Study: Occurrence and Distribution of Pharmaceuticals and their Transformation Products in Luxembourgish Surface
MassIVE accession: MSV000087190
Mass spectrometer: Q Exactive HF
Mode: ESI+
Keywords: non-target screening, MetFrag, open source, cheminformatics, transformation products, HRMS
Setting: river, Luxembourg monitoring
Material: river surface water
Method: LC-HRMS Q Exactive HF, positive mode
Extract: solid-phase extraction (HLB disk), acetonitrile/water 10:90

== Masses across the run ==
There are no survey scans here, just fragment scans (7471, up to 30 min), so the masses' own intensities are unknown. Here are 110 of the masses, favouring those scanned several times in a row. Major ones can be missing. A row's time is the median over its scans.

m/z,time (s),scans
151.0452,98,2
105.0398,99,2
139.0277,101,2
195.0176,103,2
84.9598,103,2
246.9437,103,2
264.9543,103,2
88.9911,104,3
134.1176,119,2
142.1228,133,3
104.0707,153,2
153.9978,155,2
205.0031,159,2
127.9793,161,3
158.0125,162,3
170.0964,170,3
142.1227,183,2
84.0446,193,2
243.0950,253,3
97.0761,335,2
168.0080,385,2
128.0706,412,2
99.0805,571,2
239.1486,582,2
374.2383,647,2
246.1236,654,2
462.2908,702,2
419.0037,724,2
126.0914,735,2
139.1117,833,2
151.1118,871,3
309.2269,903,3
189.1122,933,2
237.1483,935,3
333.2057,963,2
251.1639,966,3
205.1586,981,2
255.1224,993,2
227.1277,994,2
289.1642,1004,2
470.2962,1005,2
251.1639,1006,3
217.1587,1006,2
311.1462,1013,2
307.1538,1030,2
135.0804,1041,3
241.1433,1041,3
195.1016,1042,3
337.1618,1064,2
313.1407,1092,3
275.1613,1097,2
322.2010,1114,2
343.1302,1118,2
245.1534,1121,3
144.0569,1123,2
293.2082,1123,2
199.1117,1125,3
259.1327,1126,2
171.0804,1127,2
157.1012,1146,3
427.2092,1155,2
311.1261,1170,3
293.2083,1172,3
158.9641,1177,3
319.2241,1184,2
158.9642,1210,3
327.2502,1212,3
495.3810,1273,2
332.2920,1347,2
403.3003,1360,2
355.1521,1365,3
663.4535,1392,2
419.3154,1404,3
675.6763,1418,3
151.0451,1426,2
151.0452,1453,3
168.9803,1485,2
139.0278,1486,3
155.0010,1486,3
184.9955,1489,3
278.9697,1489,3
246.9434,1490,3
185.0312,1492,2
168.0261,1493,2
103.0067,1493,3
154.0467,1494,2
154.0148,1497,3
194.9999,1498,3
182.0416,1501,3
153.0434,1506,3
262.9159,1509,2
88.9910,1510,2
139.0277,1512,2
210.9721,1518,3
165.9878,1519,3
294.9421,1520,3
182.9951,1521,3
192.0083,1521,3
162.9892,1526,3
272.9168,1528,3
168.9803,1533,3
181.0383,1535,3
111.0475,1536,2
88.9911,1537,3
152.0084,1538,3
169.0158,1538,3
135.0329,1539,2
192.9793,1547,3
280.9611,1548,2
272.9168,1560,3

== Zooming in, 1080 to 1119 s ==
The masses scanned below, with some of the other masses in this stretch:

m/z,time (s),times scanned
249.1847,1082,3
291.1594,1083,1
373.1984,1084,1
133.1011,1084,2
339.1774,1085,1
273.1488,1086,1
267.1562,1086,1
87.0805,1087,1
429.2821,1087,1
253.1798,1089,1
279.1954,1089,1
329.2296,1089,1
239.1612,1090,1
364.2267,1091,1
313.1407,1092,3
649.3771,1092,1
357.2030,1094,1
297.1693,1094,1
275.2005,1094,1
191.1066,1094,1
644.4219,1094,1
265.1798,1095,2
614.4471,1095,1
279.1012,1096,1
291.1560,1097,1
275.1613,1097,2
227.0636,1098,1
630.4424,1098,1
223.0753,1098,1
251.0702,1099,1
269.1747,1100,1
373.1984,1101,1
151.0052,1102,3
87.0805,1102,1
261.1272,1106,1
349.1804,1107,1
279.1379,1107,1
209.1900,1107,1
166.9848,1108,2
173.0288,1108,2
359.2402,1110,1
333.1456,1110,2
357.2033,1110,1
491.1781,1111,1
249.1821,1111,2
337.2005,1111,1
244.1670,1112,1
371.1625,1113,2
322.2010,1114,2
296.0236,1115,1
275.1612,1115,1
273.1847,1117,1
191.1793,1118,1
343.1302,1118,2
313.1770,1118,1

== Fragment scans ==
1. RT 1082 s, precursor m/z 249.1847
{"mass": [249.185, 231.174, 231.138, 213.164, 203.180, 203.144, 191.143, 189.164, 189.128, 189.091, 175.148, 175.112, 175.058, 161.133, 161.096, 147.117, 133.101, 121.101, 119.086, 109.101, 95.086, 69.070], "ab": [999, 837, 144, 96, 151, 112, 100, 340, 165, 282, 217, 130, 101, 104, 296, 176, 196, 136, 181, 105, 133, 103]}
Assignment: Ion C16H25O2+, likely [M+H]+ of C16H24O2; structure open.
Peak assignments:
249.185 precursor
231.174 C16H23O+
213.164 C16H21+
203.180 C15H23+
203.144 C14H19O+
191.143 C13H19O+
189.164 C14H21+
189.128 C13H17O+
175.148 C13H19+
175.112 C12H15O+
161.133 C12H17+
161.096 C11H13O+
147.117 C11H15+
133.101 C10H13+
121.101 C9H13+
119.086 C9H11+
109.101 C8H13+
95.086 C7H11+
69.070 C5H9+

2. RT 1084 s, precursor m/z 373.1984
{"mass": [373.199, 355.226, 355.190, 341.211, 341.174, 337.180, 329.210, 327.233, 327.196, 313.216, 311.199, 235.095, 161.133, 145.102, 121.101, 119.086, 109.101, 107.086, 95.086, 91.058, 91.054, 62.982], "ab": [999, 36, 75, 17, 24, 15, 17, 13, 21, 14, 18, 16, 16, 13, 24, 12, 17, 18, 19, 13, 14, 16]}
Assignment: Ion C20H30NaO5+, likely [M+Na]+ of C20H30O5; structure open.
Peak assignments:
373.199 precursor
355.190 C20H28NaO4+
341.174 C19H26NaO4+
329.210 C19H30NaO3+
311.199 C19H28NaO2+
235.095 C11H16NaO4+
161.133 C12H17+
145.102 C11H13+
121.101 C9H13+
119.086 C9H11+
109.101 C8H13+
107.086 C8H11+
95.086 C7H11+
91.054 C7H7+

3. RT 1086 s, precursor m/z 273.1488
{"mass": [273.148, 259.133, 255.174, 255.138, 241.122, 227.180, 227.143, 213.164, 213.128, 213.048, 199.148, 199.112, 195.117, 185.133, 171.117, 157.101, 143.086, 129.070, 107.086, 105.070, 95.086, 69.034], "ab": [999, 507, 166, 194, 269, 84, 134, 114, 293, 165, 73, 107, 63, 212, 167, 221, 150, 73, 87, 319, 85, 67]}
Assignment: Composition C17H21O3+; not identified further.
Peak assignments:
273.148 precursor
259.133 C16H19O3+
255.138 C17H19O2+
241.122 C16H17O2+
227.143 C16H19O+
213.128 C15H17O+
199.148 C15H19+
199.112 C14H15O+
195.117 C15H15+
185.133 C14H17+
171.117 C13H15+
157.101 C12H13+
143.086 C11H11+
129.070 C10H9+
107.086 C8H11+
105.070 C8H9+
95.086 C7H11+
69.034 C4H5O+

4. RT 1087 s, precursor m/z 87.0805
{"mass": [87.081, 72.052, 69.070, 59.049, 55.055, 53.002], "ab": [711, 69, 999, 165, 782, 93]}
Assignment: Ion C5H11O+, likely [M+H]+ of C5H10O; structure open. Class: Organooxygen compounds.
Possible structures for C5H10O [M+H]+ (probability):
Pentanal, CCCCC=O 0.06
2-Pentanone, CCCC(C)=O 0.05
Isovaleraldehyde, CC(C)CC=O 0.05
something else 0.84
Peak assignments:
87.081 precursor
69.070 C5H9+
59.049 C3H7O+
55.055 C4H7+

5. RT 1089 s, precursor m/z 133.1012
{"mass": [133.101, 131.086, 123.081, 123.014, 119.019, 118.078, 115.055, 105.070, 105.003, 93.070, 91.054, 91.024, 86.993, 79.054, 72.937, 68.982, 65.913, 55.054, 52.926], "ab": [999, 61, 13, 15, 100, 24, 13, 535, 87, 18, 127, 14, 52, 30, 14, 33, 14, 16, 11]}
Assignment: Composition C10H13+; not identified further.
Peak assignments:
133.101 precursor
105.070 C8H9+
91.054 C7H7+
79.054 C6H7+

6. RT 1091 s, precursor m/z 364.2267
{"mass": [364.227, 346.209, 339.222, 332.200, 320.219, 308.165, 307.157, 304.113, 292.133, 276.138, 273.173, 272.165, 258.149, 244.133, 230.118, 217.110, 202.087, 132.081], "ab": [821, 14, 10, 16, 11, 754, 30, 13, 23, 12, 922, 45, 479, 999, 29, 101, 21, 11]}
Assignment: Ion C24H30NO2+, likely [M+H]+ of C24H29NO2; structure open.
Peak assignments:
364.227 precursor
308.165 C20H22NO2+
273.173 C17H23NO2+•
272.165 C17H22NO2+
258.149 C16H20NO2+
244.133 C15H18NO2+
217.110 C13H15NO2+•

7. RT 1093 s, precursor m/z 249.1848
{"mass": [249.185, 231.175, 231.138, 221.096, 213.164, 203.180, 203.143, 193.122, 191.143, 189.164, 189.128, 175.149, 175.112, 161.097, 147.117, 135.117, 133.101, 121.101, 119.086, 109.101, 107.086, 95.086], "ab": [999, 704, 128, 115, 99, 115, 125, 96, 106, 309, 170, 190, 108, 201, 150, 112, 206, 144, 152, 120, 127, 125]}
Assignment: Composition C16H25O2+; not identified further.
Peak assignments:
249.185 precursor
231.175 C16H23O+
213.164 C16H21+
203.180 C15H23+
203.143 C14H19O+
193.122 C12H17O2+
191.143 C13H19O+
189.164 C14H21+
189.128 C13H17O+
175.149 C13H19+
175.112 C12H15O+
161.097 C11H13O+
147.117 C11H15+
135.117 C10H15+
133.101 C10H13+
121.101 C9H13+
119.086 C9H11+
109.101 C8H13+
107.086 C8H11+
95.086 C7H11+

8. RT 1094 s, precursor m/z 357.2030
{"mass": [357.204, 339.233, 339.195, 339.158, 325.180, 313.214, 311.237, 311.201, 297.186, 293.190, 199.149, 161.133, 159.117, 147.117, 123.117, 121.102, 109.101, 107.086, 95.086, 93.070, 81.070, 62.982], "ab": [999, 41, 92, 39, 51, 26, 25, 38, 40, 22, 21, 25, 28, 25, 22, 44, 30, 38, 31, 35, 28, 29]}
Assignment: Ion C20H30NaO4+, likely [M+Na]+ of C20H30O4; structure open.
Peak assignments:
357.204 precursor
339.195 C20H28NaO3+
313.214 C19H30NaO2+
297.186 C20H25O2+
199.149 C15H19+
161.133 C12H17+
159.117 C12H15+
147.117 C11H15+
123.117 C9H15+
121.102 C9H13+
109.101 C8H13+
107.086 C8H11+
95.086 C7H11+
93.070 C7H9+
81.070 C6H9+

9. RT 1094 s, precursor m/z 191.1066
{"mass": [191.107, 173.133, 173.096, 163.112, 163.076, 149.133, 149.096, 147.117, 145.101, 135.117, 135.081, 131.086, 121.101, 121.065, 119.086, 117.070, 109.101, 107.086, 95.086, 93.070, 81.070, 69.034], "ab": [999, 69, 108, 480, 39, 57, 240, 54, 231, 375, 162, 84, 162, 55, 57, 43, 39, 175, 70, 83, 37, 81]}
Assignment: Composition C12H15O2+; not identified further.
Peak assignments:
191.107 precursor
173.096 C12H13O+
163.112 C11H15O+
163.076 C10H11O2+
149.096 C10H13O+
147.117 C11H15+
145.101 C11H13+
135.117 C10H15+
135.081 C9H11O+
131.086 C10H11+
121.101 C9H13+
121.065 C8H9O+
119.086 C9H11+
117.070 C9H9+
109.101 C8H13+
107.086 C8H11+
95.086 C7H11+
93.070 C7H9+
81.070 C6H9+
69.034 C4H5O+

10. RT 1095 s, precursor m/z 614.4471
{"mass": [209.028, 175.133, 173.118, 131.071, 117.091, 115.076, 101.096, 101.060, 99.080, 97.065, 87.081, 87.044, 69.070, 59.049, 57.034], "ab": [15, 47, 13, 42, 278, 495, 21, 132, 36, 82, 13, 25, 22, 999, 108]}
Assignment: Ion C30H64NO11+, likely [M+NH4]+ of C30H60O11; structure open. Class: Organooxygen compounds.
Possible structures for C30H60O11 [M+NH4]+ (probability):
CC(O)COC(C)COC(C)COC(C)COC(C)COC(C)COC(C)COC(C)COC(C)COCC1CO1 (in silico) 0.16
CC(CO)OCC(C)OCC(C)OCC(C)OCC(C)OCC(C)OCC(C)OCC(C)OCC(C)OCC1CO1 (in silico) 0.06
something else 0.78
Peak assignments:
175.133 C9H19O3+
131.071 C6H11O3+
117.091 C6H13O2+
115.076 C6H11O2+
101.060 C5H9O2+
97.065 C6H9O+
59.049 C3H7O+
57.034 C3H5O+

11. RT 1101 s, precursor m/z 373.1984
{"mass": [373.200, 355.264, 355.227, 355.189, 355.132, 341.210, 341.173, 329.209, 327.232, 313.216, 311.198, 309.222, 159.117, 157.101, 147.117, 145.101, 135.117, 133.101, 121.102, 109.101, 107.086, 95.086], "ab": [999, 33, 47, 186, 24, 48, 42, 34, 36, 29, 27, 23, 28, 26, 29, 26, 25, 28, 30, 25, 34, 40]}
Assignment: Ion C20H30NaO5+, likely [M+Na]+ of C20H30O5; structure open.
Peak assignments:
373.200 precursor
355.189 C20H28NaO4+
341.173 C19H26NaO4+
329.209 C19H30NaO3+
311.198 C19H28NaO2+
159.117 C12H15+
157.101 C12H13+
147.117 C11H15+
145.101 C11H13+
135.117 C10H15+
133.101 C10H13+
121.102 C9H13+
109.101 C8H13+
107.086 C8H11+
95.086 C7H11+

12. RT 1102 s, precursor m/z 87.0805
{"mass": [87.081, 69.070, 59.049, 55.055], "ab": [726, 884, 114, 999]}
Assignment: Ion C5H11O+, likely [M+H]+ of C5H10O; structure open. Class: Organooxygen compounds.
Possible structures for C5H10O [M+H]+ (probability):
Pentanal, CCCCC=O 0.37
Isovaleraldehyde, CC(C)CC=O 0.07
2-methylbutanal, CCC(C)C=O 0.06
2-methyl-3-buten-2-ol, C=CC(C)(C)O 0.05
something else 0.45
Peak assignments:
87.081 precursor
69.070 C5H9+
59.049 C3H7O+
55.055 C4H7+

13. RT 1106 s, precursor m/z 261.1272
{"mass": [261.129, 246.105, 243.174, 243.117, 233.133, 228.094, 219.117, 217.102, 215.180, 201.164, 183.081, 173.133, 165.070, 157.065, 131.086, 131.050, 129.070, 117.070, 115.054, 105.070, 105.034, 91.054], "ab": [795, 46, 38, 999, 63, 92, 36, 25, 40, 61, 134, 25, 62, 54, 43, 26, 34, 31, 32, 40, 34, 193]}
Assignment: Composition C19H17O+; not identified further.
Peak assignments:
261.129 precursor
243.117 C19H15+
233.133 C18H17+
183.081 C13H11O+
165.070 C13H9+
157.065 C11H9O+
131.086 C10H11+
91.054 C7H7+

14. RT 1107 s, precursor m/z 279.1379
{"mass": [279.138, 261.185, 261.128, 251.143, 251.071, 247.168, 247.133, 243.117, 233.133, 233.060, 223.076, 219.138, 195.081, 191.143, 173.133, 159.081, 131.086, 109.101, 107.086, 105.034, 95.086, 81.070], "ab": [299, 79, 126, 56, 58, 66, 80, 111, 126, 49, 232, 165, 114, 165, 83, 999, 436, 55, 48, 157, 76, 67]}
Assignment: Composition C19H19O2+; not identified further.
Peak assignments:
279.138 precursor
261.128 C19H17O+
251.143 C18H19O+
243.117 C19H15+
233.133 C18H17+
223.076 C15H11O2+
195.081 C14H11O+
159.081 C11H11O+
131.086 C10H11+
109.101 C8H13+
107.086 C8H11+
105.034 C7H5O+
95.086 C7H11+
81.070 C6H9+

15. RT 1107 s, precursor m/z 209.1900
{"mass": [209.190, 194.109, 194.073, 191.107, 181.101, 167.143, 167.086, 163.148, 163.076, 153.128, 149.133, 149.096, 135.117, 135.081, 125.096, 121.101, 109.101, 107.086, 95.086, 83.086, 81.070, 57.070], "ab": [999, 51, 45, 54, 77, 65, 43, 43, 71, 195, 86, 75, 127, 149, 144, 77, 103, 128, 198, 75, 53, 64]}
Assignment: Composition C14H25O+; not identified further.
Peak assignments:
209.190 precursor
167.143 C11H19O+
163.148 C12H19+
153.128 C10H17O+
149.133 C11H17+
135.117 C10H15+
125.096 C8H13O+
121.101 C9H13+
109.101 C8H13+
107.086 C8H11+
95.086 C7H11+
83.086 C6H11+
81.070 C6H9+
57.070 C4H9+

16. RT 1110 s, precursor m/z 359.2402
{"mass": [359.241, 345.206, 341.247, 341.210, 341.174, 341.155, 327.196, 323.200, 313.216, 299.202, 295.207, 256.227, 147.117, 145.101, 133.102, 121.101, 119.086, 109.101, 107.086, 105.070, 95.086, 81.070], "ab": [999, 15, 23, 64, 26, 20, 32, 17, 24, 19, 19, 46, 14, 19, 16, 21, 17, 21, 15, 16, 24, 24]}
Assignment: Composition C17H36NaO6+; not identified further. Another ion of the same compound would help confirm this.

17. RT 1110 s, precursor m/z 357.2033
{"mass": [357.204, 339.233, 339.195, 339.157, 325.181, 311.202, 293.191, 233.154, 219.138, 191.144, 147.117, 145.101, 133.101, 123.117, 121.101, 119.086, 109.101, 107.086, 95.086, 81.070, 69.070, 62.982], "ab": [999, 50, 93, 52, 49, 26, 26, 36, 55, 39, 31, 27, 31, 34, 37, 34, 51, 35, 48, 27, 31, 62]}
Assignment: Ion C20H30NaO4+, likely [M+Na]+ of C20H30O4; structure open.
Peak assignments:
357.204 precursor
339.195 C20H28NaO3+
233.154 C15H21O2+
219.138 C14H19O2+
191.144 C13H19O+
147.117 C11H15+
145.101 C11H13+
133.101 C10H13+
123.117 C9H15+
121.101 C9H13+
119.086 C9H11+
109.101 C8H13+
107.086 C8H11+
95.086 C7H11+
81.070 C6H9+
69.070 C5H9+

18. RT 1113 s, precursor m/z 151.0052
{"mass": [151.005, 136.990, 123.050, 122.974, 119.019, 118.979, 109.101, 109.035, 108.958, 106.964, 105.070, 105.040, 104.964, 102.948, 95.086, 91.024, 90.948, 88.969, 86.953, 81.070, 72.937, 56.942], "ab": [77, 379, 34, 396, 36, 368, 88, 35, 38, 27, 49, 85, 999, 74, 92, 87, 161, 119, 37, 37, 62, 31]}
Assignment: Probably not a sample metabolite as such: iron adduct ion, FeC3H11O3+.

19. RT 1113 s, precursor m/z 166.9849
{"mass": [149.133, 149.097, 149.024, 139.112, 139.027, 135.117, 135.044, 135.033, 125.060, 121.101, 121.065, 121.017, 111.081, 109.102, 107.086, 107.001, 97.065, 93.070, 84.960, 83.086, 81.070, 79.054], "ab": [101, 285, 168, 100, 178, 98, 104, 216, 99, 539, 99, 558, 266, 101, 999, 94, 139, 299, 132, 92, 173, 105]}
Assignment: Likely inorganic or metal-containing ion. A better scan would help confirm this.

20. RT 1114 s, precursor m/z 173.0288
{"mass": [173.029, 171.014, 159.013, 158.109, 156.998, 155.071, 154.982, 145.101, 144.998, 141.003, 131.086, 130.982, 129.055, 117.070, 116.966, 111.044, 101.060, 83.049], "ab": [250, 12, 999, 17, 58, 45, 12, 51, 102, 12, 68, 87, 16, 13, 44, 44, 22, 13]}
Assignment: Losses from the precursor: C2H4 to 144.998. No formula scored well. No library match.

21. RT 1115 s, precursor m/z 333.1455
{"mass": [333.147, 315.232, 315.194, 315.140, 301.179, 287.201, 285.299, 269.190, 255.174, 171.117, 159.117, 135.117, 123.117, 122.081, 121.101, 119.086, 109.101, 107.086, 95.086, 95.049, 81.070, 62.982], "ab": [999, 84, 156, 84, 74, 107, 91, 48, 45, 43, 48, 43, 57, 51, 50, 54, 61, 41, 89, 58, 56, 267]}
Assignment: By mass alone: 171.117 C13H15+, 159.117 C12H15+, 135.117 C10H15+, 123.117 C9H15+, 122.081 C4H12NO3+, 121.101 C9H13+, 119.086 C9H11+, 109.101 C8H13+, 107.086 C8H11+, 95.086 C7H11+, 95.049 C6H7O+, 81.070 C6H9+. No formula scored well. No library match.

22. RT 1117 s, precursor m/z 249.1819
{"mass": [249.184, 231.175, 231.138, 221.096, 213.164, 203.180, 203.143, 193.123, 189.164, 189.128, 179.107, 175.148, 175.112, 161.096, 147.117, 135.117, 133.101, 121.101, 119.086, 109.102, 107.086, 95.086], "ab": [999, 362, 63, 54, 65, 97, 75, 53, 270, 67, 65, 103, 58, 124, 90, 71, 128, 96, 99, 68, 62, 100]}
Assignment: By mass alone: 109.102 C8H13+, 95.086 C7H11+. No formula scored well. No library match.

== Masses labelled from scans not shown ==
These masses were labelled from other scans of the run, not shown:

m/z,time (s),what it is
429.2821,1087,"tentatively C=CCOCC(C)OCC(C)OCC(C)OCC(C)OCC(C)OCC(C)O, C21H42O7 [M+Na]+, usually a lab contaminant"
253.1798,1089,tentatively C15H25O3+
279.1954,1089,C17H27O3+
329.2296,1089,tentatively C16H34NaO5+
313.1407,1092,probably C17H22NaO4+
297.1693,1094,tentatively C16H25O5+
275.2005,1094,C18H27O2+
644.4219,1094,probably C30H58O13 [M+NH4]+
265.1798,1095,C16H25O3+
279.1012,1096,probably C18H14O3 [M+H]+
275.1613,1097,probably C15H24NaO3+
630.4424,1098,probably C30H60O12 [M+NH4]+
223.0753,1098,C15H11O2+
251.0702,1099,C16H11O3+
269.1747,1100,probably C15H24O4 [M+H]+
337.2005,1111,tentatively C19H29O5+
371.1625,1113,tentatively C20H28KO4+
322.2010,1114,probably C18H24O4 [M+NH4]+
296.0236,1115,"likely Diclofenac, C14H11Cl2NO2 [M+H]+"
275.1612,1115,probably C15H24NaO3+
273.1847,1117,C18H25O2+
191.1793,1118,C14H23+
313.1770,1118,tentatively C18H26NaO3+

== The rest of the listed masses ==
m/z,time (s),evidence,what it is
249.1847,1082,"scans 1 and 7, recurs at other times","probably C16H24O2 [M+H]+ (perhaps background, or a peak's tail)"
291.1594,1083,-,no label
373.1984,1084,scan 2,probably C20H30O5 [M+Na]+
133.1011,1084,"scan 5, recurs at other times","C10H13+ (perhaps background, or a peak's tail)"
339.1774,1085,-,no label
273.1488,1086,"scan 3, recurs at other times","C17H21O3+ (perhaps background, or a peak's tail)"
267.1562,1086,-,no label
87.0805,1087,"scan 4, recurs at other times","probably C5H10O [M+H]+ (perhaps background, or a peak's tail)"
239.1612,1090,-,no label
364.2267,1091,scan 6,probably C24H29NO2 [M+H]+
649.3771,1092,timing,probably [M+Na]+ of the molecule that gives 644.4219 (C30H58O13)
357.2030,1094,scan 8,probably C20H30O4 [M+Na]+
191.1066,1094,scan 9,C12H15O2+
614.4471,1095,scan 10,probably C30H60O11 [M+NH4]+
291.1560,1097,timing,probably [M+Na]+ of the molecule that gives 269.1747 (C15H24O4)
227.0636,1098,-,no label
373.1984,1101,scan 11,probably C20H30O5 [M+Na]+
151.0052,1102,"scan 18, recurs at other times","probably an iron adduct ion (perhaps background, or a peak's tail)"
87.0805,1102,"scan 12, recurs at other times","probably C5H10O [M+H]+ (perhaps background, or a peak's tail)"
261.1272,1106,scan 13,C19H17O+
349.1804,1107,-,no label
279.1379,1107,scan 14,C19H19O2+
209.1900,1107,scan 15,C14H25O+
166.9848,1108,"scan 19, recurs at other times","probably an inorganic or metal-containing ion (perhaps background, or a peak's tail)"
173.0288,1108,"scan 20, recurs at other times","no label (perhaps background, or a peak's tail)"
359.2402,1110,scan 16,probably C17H36NaO6+
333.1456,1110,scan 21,no label
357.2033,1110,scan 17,probably C20H30O4 [M+Na]+
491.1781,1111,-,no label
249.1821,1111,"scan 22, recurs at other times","no label (perhaps background, or a peak's tail)"
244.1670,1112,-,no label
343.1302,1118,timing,probably [M+K]+ of the molecule that gives 322.2010 (C18H24O4)

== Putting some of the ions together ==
- At 1094 s, 2 masses probably come from one molecule, C30H58O13: 644.4219 [M+NH4]+ and 649.3771 [M+Na]+.
- At 1100 s, 2 masses probably come from one molecule, C15H24O4: 269.1747 [M+H]+ and 291.1560 [M+Na]+.
- At 1114 s, 2 masses probably come from one molecule, C18H24O4: 322.2010 [M+NH4]+ and 343.1302 [M+K]+.